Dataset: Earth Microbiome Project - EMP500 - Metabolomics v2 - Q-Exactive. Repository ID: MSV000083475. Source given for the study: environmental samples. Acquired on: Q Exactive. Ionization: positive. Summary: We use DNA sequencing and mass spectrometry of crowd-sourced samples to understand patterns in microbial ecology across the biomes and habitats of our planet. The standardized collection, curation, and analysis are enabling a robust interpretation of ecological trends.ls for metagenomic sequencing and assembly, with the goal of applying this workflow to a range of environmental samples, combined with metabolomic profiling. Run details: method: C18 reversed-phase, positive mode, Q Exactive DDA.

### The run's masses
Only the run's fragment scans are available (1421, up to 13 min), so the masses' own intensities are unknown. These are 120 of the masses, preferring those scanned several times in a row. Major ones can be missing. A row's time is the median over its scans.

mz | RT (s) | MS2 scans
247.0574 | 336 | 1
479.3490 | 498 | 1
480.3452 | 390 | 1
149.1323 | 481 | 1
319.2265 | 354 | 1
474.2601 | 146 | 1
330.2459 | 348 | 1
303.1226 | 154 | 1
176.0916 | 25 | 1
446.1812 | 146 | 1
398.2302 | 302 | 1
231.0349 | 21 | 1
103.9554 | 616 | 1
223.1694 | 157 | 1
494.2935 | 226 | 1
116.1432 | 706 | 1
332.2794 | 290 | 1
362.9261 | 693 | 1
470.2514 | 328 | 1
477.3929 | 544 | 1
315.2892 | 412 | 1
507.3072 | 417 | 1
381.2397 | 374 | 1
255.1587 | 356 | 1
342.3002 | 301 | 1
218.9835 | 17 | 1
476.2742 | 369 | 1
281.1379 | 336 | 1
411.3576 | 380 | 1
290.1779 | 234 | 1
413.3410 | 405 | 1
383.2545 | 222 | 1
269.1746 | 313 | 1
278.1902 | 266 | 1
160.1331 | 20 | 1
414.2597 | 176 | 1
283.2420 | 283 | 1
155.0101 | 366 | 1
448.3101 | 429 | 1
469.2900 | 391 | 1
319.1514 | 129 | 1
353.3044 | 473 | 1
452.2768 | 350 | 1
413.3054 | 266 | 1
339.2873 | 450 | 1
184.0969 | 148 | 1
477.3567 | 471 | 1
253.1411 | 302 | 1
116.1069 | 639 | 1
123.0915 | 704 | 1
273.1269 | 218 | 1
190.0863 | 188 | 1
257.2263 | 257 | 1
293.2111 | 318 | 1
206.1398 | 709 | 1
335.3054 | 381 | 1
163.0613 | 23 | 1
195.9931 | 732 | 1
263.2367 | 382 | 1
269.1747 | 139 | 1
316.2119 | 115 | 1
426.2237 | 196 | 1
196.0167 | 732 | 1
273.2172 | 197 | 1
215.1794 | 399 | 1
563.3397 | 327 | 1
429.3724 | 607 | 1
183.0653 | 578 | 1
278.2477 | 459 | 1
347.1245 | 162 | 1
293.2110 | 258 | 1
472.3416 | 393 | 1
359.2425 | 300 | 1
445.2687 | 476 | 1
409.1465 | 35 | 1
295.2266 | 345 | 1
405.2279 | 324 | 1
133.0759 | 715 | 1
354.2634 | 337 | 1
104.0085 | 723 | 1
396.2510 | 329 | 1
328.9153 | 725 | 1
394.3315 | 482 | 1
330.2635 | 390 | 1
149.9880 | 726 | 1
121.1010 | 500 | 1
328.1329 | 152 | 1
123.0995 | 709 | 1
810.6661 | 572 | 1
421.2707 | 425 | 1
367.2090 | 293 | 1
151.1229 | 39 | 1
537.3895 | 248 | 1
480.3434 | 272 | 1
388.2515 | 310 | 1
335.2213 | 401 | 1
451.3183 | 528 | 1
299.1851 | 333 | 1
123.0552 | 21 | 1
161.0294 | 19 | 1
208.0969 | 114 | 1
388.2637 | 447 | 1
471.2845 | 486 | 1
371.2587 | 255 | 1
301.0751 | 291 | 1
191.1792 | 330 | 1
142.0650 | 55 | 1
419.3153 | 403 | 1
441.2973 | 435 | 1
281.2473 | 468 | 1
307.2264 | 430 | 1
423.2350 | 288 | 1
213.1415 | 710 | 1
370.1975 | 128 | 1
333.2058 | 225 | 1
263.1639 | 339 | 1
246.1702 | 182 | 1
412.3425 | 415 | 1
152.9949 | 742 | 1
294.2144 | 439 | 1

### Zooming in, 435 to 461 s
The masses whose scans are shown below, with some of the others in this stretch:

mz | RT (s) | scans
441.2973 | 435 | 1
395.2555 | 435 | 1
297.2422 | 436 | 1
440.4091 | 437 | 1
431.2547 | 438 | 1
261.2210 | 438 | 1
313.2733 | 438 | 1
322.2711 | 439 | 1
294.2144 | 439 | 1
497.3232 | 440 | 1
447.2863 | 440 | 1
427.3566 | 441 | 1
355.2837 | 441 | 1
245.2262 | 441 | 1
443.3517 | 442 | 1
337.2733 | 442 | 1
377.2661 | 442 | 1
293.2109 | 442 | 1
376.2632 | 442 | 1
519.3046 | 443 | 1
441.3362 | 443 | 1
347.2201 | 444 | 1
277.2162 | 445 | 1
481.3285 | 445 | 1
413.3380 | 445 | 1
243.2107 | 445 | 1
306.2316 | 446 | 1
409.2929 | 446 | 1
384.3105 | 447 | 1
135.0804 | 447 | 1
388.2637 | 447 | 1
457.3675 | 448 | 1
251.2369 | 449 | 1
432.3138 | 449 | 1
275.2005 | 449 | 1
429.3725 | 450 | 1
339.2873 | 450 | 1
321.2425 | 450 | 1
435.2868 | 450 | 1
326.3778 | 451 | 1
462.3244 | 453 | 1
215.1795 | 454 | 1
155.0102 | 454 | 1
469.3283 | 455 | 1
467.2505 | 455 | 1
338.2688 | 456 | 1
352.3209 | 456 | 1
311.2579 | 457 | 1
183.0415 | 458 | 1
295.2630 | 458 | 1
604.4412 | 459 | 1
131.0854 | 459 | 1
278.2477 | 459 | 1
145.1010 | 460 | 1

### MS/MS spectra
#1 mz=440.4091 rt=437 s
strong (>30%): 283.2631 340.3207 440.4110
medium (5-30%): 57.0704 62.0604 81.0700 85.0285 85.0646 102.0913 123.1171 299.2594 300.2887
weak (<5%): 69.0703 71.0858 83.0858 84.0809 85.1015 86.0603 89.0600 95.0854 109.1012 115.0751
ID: Likely formula C27H53NO3 ([M+H]+, ion C27H54NO3+). Confidence 0.96. Class: Fatty Acyls.
Peak assignments: 57.0704: C4H9+; 62.0604: C2H8NO+; 71.0858: C5H11+; 81.0700: C6H9+; 83.0858: C6H11+; 84.0809: C5H10N+; 85.0285: C4H5O2+; 85.0646: C5H9O+; 86.0603: C4H8NO+; 95.0854: C7H11+; 102.0913: C5H12NO+; 123.1171: C9H15+; 283.2631: C18H35O2+; 300.2887: C18H38NO2+; 340.3207: C21H42NO2+; 440.4110: precursor
Candidates for C27H53NO3 [M+H]+, with the chance of each: 0.20 CCCCCCCCCCCCCCCC(=O)OCCN1C(C)(C)CC(O)CC1(C)C (in silico); 0.80 something else

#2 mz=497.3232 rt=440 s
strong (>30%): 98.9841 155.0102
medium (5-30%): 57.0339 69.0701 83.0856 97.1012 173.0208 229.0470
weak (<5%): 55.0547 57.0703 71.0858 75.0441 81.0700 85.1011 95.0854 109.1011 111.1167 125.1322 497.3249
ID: Lipid LPG O-18:1 (C24H49O8P, [M+H]+); chains and positions are not fixed. Confidence 0.95.
Peak assignments: 57.0339: C3H5O+; 57.0703: C4H9+; 69.0701: C5H9+; 71.0858: C5H11+; 83.0856: C6H11+; 97.1012: C7H13+; 98.9841: H4O4P+; 155.0102: C3H8O5P+; 173.0208: C3H10O6P+; 229.0470: C6H14O7P+; 497.3249: precursor

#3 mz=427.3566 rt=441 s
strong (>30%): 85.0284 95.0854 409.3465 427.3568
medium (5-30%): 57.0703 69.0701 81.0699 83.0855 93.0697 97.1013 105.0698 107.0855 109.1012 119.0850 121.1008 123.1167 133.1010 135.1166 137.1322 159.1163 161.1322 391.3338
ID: Composition C29H47O2+; not identified further. Confidence 0.99. Class: Steroids and steroid derivatives.
Peak assignments: 57.0703: C4H9+; 69.0701: C5H9+; 81.0699: C6H9+; 83.0855: C6H11+; 85.0284: C4H5O2+; 93.0697: C7H9+; 95.0854: C7H11+; 97.1013: C7H13+; 105.0698: C8H9+; 107.0855: C8H11+; 109.1012: C8H13+; 119.0850: C9H11+; 121.1008: C9H13+; 123.1167: C9H15+; 133.1010: C10H13+; 135.1166: C10H15+; 137.1322: C10H17+; 159.1163: C12H15+; 161.1322: C12H17+; 409.3465: C29H45O+ (H2O lost); 427.3568: precursor

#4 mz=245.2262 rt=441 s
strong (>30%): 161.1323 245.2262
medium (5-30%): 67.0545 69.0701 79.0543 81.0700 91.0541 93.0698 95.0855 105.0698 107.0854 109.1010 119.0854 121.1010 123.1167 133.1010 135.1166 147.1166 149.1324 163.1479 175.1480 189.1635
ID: Composition C18H29+; not identified further. Confidence 1.00.
Peak assignments: 67.0545: C5H7+; 69.0701: C5H9+; 79.0543: C6H7+; 81.0700: C6H9+; 91.0541: C7H7+; 93.0698: C7H9+; 95.0855: C7H11+; 105.0698: C8H9+; 107.0854: C8H11+; 109.1010: C8H13+; 119.0854: C9H11+; 121.1010: C9H13+; 123.1167: C9H15+; 133.1010: C10H13+; 135.1166: C10H15+; 147.1166: C11H15+ (C7H14 lost); 149.1324: C11H17+ (C7H12 lost); 161.1323: C12H17+ (C6H12 lost); 163.1479: C12H19+ (C6H10 lost); 175.1480: C13H19+ (C5H10 lost); 189.1635: C14H21+ (C4H8 lost); 245.2262: precursor

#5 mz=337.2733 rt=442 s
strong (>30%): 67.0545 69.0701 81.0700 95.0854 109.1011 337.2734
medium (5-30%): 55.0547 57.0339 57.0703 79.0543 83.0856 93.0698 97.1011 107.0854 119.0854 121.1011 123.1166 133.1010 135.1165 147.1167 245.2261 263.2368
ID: Composition C21H37O3+; not identified further. Confidence 1.00.
Peak assignments: 55.0547: C4H7+; 57.0339: C3H5O+; 57.0703: C4H9+; 67.0545: C5H7+; 69.0701: C5H9+; 79.0543: C6H7+; 81.0700: C6H9+; 83.0856: C6H11+; 93.0698: C7H9+; 95.0854: C7H11+; 97.1011: C7H13+; 107.0854: C8H11+; 109.1011: C8H13+; 119.0854: C9H11+; 121.1011: C9H13+; 123.1166: C9H15+; 133.1010: C10H13+; 135.1165: C10H15+; 147.1167: C11H15+; 245.2261: C18H29+ (C3H8O3 lost); 263.2368: C18H31O+ (C3H6O2 lost); 337.2734: precursor

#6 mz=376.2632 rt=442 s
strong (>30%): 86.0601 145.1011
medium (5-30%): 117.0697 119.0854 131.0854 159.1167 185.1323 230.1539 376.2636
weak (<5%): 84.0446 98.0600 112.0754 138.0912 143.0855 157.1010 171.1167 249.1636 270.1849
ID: Tentative composition C26H34NO+. Confidence 0.58.
Peak assignments: 86.0601: C4H8NO+; 117.0697: C9H9+; 119.0854: C9H11+; 131.0854: C10H11+; 145.1011: C11H13+; 157.1010: C12H13+; 159.1167: C12H15+; 185.1323: C14H17+; 230.1539: C15H20NO+; 376.2636: precursor

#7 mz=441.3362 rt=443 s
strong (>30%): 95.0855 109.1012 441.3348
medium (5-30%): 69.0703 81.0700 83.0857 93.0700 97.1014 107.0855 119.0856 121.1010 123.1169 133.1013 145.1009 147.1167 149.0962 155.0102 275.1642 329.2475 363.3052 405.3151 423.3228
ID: Composition C29H45O3+; not identified further. Confidence 0.99.
Peak assignments: 69.0703: C5H9+; 81.0700: C6H9+; 83.0857: C6H11+; 93.0700: C7H9+; 95.0855: C7H11+; 97.1014: C7H13+; 107.0855: C8H11+; 109.1012: C8H13+; 119.0856: C9H11+; 121.1010: C9H13+; 123.1169: C9H15+; 133.1013: C10H13+; 145.1009: C11H13+; 147.1167: C11H15+; 149.0962: C10H13O+; 275.1642: C17H23O3+; 329.2475: C22H33O2+; 363.3052: C27H39+ (C2H6O3 lost); 405.3151: C29H41O+ (2 H2O lost); 441.3348: precursor

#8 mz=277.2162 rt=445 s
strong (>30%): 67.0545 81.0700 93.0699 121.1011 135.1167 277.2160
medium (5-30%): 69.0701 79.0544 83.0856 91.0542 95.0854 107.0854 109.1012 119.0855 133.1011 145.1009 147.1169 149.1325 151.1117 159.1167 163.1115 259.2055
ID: Composition C18H29O2+; not identified further. Confidence 1.00.
Peak assignments: 67.0545: C5H7+; 69.0701: C5H9+; 79.0544: C6H7+; 81.0700: C6H9+; 83.0856: C6H11+; 91.0542: C7H7+; 93.0699: C7H9+; 95.0854: C7H11+; 107.0854: C8H11+; 109.1012: C8H13+; 119.0855: C9H11+; 121.1011: C9H13+; 133.1011: C10H13+; 135.1167: C10H15+; 145.1009: C11H13+; 147.1169: C11H15+; 149.1325: C11H17+; 151.1117: C10H15O+; 159.1167: C12H15+; 163.1115: C11H15O+; 259.2055: C18H27O+ (H2O lost); 277.2160: precursor

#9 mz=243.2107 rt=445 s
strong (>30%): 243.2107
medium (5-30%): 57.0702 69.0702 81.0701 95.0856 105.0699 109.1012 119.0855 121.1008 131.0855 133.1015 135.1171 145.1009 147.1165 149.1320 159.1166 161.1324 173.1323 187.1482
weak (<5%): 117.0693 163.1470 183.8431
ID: Composition C18H27+; not identified further. Confidence 1.00.
Peak assignments: 57.0702: C4H9+; 69.0702: C5H9+; 81.0701: C6H9+; 95.0856: C7H11+; 105.0699: C8H9+; 109.1012: C8H13+; 117.0693: C9H9+; 119.0855: C9H11+; 121.1008: C9H13+; 131.0855: C10H11+; 133.1015: C10H13+; 135.1171: C10H15+; 145.1009: C11H13+ (C7H14 lost); 147.1165: C11H15+ (C7H12 lost); 149.1320: C11H17+ (C7H10 lost); 159.1166: C12H15+ (C6H12 lost); 161.1324: C12H17+ (C6H10 lost); 173.1323: C13H17+ (C5H10 lost); 187.1482: C14H19+ (C4H8 lost); 243.2107: precursor
Candidates for C18H28O [M+H-H2O]+, with the chance of each: 0.04 CCC=CCC=CCC=CC=CC(O)CC=CCC (in silico); 0.03 CCC=CCC=CC=CC(O)CC=CCC=CCC (in silico); 0.03 CCC=CCC=CCC=CCC=CC=CC(O)CC (in silico); 0.90 something else

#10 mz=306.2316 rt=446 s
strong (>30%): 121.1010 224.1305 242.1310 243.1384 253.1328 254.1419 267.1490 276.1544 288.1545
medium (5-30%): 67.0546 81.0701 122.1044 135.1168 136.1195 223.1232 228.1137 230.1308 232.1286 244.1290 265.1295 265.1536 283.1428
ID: Fragments with one fitting formula: 81.0701 C6H9+, 67.0546 C5H7+. Formula: undetermined. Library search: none.

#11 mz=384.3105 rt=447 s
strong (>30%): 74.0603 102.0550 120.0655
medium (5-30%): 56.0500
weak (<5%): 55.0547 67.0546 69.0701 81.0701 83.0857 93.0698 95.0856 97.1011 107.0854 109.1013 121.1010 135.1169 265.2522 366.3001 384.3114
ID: Composition C22H42NO4+; not identified further. Confidence 1.00.
Peak assignments: 56.0500: C3H6N+; 74.0603: C3H8NO+; 102.0550: C4H8NO2+; 120.0655: C4H10NO3+; 384.3114: precursor

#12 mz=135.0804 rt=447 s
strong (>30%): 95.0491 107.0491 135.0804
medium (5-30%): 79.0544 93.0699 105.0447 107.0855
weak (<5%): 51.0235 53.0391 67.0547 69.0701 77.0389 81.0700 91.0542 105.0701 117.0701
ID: Composition C9H11O+; not identified further. Confidence 1.00. Class: Phenol ethers.
Peak assignments: 53.0391: C4H5+ (C5H6O lost); 79.0544: C6H7+ (C3H4O lost); 93.0699: C7H9+ (C2H2O lost); 95.0491: C6H7O+ (C3H4 lost); 107.0491: C7H7O+ (C2H4 lost); 107.0855: C8H11+ (CO lost); 135.0804: precursor

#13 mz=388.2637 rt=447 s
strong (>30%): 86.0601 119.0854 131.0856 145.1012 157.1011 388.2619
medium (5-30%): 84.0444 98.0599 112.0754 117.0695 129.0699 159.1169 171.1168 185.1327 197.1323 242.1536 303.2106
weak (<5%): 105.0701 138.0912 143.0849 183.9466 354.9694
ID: Composition C27H34NO+; not identified further. Confidence 0.96.
Peak assignments: 84.0444: C4H6NO+; 86.0601: C4H8NO+; 98.0599: C5H8NO+; 112.0754: C6H10NO+; 117.0695: C9H9+; 119.0854: C9H11+; 129.0699: C10H9+; 131.0856: C10H11+; 143.0849: C11H11+; 145.1012: C11H13+; 157.1011: C12H13+; 159.1169: C12H15+; 171.1168: C13H15+; 185.1327: C14H17+; 197.1323: C15H17+; 242.1536: C16H20NO+; 303.2106: C23H27+ (C4H7NO lost); 388.2619: precursor

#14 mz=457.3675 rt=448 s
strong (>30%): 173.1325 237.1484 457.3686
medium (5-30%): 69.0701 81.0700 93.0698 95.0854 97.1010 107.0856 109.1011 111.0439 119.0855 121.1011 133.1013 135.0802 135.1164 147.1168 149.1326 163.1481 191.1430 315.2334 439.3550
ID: Likely formula C30H48O3 ([M+H]+, ion C30H49O3+). Confidence 0.83.
Peak assignments: 69.0701: C5H9+; 81.0700: C6H9+; 93.0698: C7H9+; 95.0854: C7H11+; 97.1010: C7H13+; 107.0856: C8H11+; 109.1011: C8H13+; 111.0439: C6H7O2+; 119.0855: C9H11+; 121.1011: C9H13+; 133.1013: C10H13+; 135.0802: C9H11O+; 135.1164: C10H15+; 147.1168: C11H15+; 149.1326: C11H17+; 163.1481: C12H19+; 173.1325: C13H17+; 191.1430: C13H19O+; 237.1484: C14H21O3+; 457.3686: precursor
Candidates for C30H48O3 [M+H]+, with the chance of each: 0.12 Beta-Boswellic acid, CC1CCC2(C)CCC3(C)C(=CCC4C5(C)CCC(O)C(C)(C(=O)O)C5CCC43C)C2C1C; 0.07 CC(C)CCCC(C)C1CCC2(C)C3C(=O)CC4C(C)(C)C(=O)CCC4(C)C3C(=O)CC12C; 0.04 C=C(CCC(C)C1CCC2(C)C3=C(C(O)CC12C)C1(C)CCC(O)C(C)C1CC3=O)C(C)C; 0.77 something else

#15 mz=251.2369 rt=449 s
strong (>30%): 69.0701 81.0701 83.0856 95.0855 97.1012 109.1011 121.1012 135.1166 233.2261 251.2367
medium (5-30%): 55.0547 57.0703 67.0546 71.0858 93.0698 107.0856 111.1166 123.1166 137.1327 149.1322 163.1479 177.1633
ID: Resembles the [M+H-H2O]+ spectrum of FA 18:1 (m/z 265.2526); the precursor differs by -CH2. That gives C17H31O+.
Peak assignments: 55.0547: C4H7+; 57.0703: C4H9+; 67.0546: C5H7+; 69.0701: C5H9+; 71.0858: C5H11+; 81.0701: C6H9+; 83.0856: C6H11+; 93.0698: C7H9+; 95.0855: C7H11+; 97.1012: C7H13+; 107.0856: C8H11+; 109.1011: C8H13+; 111.1166: C8H15+; 121.1012: C9H13+; 123.1166: C9H15+; 135.1166: C10H15+; 137.1327: C10H17+; 149.1322: C11H17+; 163.1479: C12H19+ (C5H12O lost); 177.1633: C13H21+ (C4H10O lost); 233.2261: C17H29+ (H2O lost); 251.2367: precursor

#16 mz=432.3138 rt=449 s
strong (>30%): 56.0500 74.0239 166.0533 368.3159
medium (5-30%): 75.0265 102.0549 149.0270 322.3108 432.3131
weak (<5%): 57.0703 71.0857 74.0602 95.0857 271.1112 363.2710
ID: Likely formula C23H45NO4S ([M+H]+, ion C23H46NO4S+). Confidence 0.99. Class: Carboxylic acids and derivatives.
Peak assignments: 56.0500: C3H6N+; 74.0239: C2H4NO2+; 75.0265: C3H7S+; 95.0857: C7H11+; 102.0549: C4H8NO2+; 149.0270: C5H9O3S+; 166.0533: C5H12NO3S+; 322.3108: C21H40NO+; 368.3159: C22H42NO3+ (CH4OS lost); 432.3131: precursor
Candidates for C23H45NO4S [M+H]+, with the chance of each: 0.17 4-methylsulfinyl-2-(octadecanoylamino)butanoic acid, CCCCCCCCCCCCCCCCCC(=O)NC(CCS(C)=O)C(=O)O (in silico); 0.83 something else

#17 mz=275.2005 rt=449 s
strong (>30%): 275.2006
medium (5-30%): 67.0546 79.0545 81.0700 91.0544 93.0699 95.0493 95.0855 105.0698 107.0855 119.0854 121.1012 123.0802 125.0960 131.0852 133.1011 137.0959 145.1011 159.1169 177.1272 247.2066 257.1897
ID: Composition C18H27O2+; not identified further. Confidence 1.00. Class: Fatty Acyls.
Peak assignments: 67.0546: C5H7+; 79.0545: C6H7+; 81.0700: C6H9+; 91.0544: C7H7+; 93.0699: C7H9+; 95.0493: C6H7O+; 95.0855: C7H11+; 105.0698: C8H9+; 107.0855: C8H11+; 119.0854: C9H11+; 121.1012: C9H13+; 123.0802: C8H11O+; 125.0960: C8H13O+; 131.0852: C10H11+; 133.1011: C10H13+; 137.0959: C9H13O+; 145.1011: C11H13+; 159.1169: C12H15+; 177.1272: C12H17O+ (C6H10O lost); 257.1897: C18H25O+ (H2O lost); 275.2006: precursor

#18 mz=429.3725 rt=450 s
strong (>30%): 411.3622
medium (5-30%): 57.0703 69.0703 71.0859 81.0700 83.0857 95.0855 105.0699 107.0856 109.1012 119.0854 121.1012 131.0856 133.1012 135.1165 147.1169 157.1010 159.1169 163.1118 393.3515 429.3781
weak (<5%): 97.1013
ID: Likely formula C29H48O2 ([M+H]+, ion C29H49O2+). Confidence 0.75. Class: Steroids and steroid derivatives.
Peak assignments: 57.0703: C4H9+; 69.0703: C5H9+; 71.0859: C5H11+; 81.0700: C6H9+; 83.0857: C6H11+; 95.0855: C7H11+; 97.1013: C7H13+; 105.0699: C8H9+; 107.0856: C8H11+; 109.1012: C8H13+; 119.0854: C9H11+; 121.1012: C9H13+; 131.0856: C10H11+; 133.1012: C10H13+; 135.1165: C10H15+; 147.1169: C11H15+; 157.1010: C12H13+; 159.1169: C12H15+; 163.1118: C11H15O+; 393.3515: C29H45+ (2 H2O lost); 411.3622: C29H47O+ (H2O lost)
Candidates for C29H48O2 [M+H]+, with the chance of each: 0.09 6alpha-hydroxystigmast-4-en-3-one, CCC(CCC(C)C1CCC2C3CC(O)C4=CC(=O)CCC4(C)C3CCC12C)C(C)C; 0.08 CCC(CCC(C)C1CCC2C3C(=O)C=C4CC(O)CCC4(C)C3CCC12C)C(C)C; 0.83 something else

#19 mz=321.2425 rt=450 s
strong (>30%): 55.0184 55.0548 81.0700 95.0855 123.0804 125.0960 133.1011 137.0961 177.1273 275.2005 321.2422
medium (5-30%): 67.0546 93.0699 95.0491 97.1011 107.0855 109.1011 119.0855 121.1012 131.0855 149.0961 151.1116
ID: Composition C20H33O3+; not identified further. May be an in-source fragment. Confidence 1.00.
Peak assignments: 55.0184: C3H3O+; 55.0548: C4H7+; 67.0546: C5H7+; 81.0700: C6H9+; 93.0699: C7H9+; 95.0491: C6H7O+; 95.0855: C7H11+; 97.1011: C7H13+; 107.0855: C8H11+; 109.1011: C8H13+; 119.0855: C9H11+; 121.1012: C9H13+; 123.0804: C8H11O+; 125.0960: C8H13O+; 131.0855: C10H11+; 133.1011: C10H13+; 137.0961: C9H13O+; 149.0961: C10H13O+; 151.1116: C10H15O+; 177.1273: C12H17O+; 275.2005: C18H27O2+ (C2H6O lost); 321.2422: precursor

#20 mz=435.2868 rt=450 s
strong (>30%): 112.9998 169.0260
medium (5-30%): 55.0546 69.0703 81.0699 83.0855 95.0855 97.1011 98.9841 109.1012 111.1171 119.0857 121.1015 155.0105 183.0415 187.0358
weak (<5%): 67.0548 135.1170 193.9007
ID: Likely formula C22H43O6P ([M+H]+, ion C22H44O6P+). Confidence 0.95.
Peak assignments: 55.0546: C4H7+; 67.0548: C5H7+; 69.0703: C5H9+; 81.0699: C6H9+; 83.0855: C6H11+; 95.0855: C7H11+; 97.1011: C7H13+; 98.9841: H4O4P+; 109.1012: C8H13+; 111.1171: C8H15+; 112.9998: CH6O4P+; 119.0857: C9H11+; 121.1015: C9H13+; 135.1170: C10H15+; 155.0105: C3H8O5P+; 169.0260: C4H10O5P+; 183.0415: C5H12O5P+; 187.0358: C4H12O6P+
Candidates for C22H43O6P [M+H]+, with the chance of each: 0.15 CCCCCCCCC=CCCCCCCC=COCC(O)COP(=O)(O)OC (in silico); 0.85 something else

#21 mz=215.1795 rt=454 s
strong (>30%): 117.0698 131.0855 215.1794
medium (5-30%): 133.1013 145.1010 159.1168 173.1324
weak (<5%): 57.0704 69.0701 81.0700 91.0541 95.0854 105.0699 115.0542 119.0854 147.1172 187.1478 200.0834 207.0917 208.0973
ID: Composition C16H23+; not identified further. Confidence 1.00.
Peak assignments: 57.0704: C4H9+; 91.0541: C7H7+; 117.0698: C9H9+ (C7H14 lost); 131.0855: C10H11+ (C6H12 lost); 133.1013: C10H13+ (C6H10 lost); 145.1010: C11H13+ (C5H10 lost); 159.1168: C12H15+ (C4H8 lost); 173.1324: C13H17+ (C3H6 lost); 215.1794: precursor

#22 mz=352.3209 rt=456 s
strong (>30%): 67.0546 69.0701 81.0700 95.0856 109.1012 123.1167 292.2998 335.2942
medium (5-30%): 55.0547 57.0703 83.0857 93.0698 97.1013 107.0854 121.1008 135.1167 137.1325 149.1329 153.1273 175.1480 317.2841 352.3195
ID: Composition C22H42NO2+; not identified further. Confidence 1.00. Class: Fatty Acyls.
Peak assignments: 55.0547: C4H7+; 57.0703: C4H9+; 67.0546: C5H7+; 69.0701: C5H9+; 81.0700: C6H9+; 83.0857: C6H11+; 93.0698: C7H9+; 95.0856: C7H11+; 97.1013: C7H13+; 107.0854: C8H11+; 109.1012: C8H13+; 121.1008: C9H13+; 123.1167: C9H15+; 135.1167: C10H15+; 137.1325: C10H17+; 149.1329: C11H17+; 153.1273: C10H17O+; 175.1480: C13H19+; 292.2998: C20H38N+ (C2H4O2 lost); 317.2841: C22H37O+ (H2O + NH3 lost); 335.2942: C22H39O2+ (NH3 lost); 352.3195: precursor

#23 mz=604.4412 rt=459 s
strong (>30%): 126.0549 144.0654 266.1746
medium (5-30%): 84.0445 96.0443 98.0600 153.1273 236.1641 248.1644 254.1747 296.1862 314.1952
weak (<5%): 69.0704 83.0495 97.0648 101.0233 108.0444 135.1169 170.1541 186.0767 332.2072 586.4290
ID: Tentative composition C32H62NO9+. Confidence 0.71.
Peak assignments: 84.0445: C4H6NO+; 96.0443: C5H6NO+; 98.0600: C5H8NO+; 126.0549: C6H8NO2+; 144.0654: C6H10NO3+; 153.1273: C10H17O+; 186.0767: C8H12NO4+; 236.1641: C14H22NO2+; 248.1644: C15H22NO2+; 254.1747: C14H24NO3+; 266.1746: C15H24NO3+; 296.1862: C16H26NO4+; 314.1952: C16H28NO5+

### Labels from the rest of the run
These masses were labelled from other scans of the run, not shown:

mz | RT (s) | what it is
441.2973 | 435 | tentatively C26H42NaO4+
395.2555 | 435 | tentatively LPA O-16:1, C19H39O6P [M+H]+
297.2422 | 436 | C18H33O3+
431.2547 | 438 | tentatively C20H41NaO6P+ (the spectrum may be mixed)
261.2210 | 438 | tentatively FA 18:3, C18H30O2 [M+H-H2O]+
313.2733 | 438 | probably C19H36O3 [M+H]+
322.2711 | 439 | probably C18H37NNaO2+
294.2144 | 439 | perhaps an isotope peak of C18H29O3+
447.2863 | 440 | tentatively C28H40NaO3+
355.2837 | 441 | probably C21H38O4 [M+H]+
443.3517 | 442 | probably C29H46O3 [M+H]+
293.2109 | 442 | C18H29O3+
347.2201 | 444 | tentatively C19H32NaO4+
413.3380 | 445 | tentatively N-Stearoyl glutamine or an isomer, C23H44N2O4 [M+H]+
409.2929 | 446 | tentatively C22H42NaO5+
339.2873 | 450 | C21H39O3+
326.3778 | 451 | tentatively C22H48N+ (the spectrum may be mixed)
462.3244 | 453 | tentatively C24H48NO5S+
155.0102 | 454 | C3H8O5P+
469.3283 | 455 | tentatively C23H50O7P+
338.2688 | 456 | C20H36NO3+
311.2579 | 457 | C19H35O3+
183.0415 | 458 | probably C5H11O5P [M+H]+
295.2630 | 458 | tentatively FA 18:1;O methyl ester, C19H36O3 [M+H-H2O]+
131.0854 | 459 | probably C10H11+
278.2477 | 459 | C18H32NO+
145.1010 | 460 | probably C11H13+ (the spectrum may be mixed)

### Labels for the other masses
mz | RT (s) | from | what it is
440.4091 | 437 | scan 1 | probably C27H53NO3 [M+H]+
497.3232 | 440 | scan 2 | LPG O-18:1, C24H49O8P [M+H]+
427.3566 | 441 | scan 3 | C29H47O2+
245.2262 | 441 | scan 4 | C18H29+
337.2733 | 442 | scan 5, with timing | probably [M+H-H2O]+ of the molecule that gives 355.2837 (C21H38O4)
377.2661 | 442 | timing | probably [M+Na]+ of the molecule that gives 355.2837 (C21H38O4)
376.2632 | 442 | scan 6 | tentatively C26H34NO+
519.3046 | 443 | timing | probably [M+Na]+ of the molecule that gives 497.3232 (LPG O-18:1)
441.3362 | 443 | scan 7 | C29H45O3+
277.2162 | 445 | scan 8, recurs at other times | C18H29O2+ (perhaps background, or a peak's tail)
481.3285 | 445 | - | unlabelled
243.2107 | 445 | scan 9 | C18H27+
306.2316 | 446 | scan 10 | unlabelled
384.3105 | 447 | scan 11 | C22H42NO4+
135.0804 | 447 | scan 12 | C9H11O+
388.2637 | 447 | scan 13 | C27H34NO+
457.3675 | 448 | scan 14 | probably C30H48O3 [M+H]+
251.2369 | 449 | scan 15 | C17H31O+
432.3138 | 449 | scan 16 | probably C23H45NO4S [M+H]+
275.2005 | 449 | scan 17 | C18H27O2+
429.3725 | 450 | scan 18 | probably C29H48O2 [M+H]+
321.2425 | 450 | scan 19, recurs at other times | C20H33O3+ (perhaps background, or a peak's tail)
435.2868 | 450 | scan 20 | probably C22H43O6P [M+H]+
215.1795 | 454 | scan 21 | C16H23+
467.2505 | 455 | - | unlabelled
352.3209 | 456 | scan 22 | C22H42NO2+
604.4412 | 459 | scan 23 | tentatively C32H62NO9+

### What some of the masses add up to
- At 440 s, 2 masses probably come from one molecule, LPG O-18:1 (C24H49O8P): 497.3232 [M+H]+ and 519.3046 [M+Na]+.
- At 441 s, 3 masses probably come from one molecule, C21H38O4: 355.2837 [M+H]+, 377.2661 [M+Na]+ and 337.2733 [M+H-H2O]+.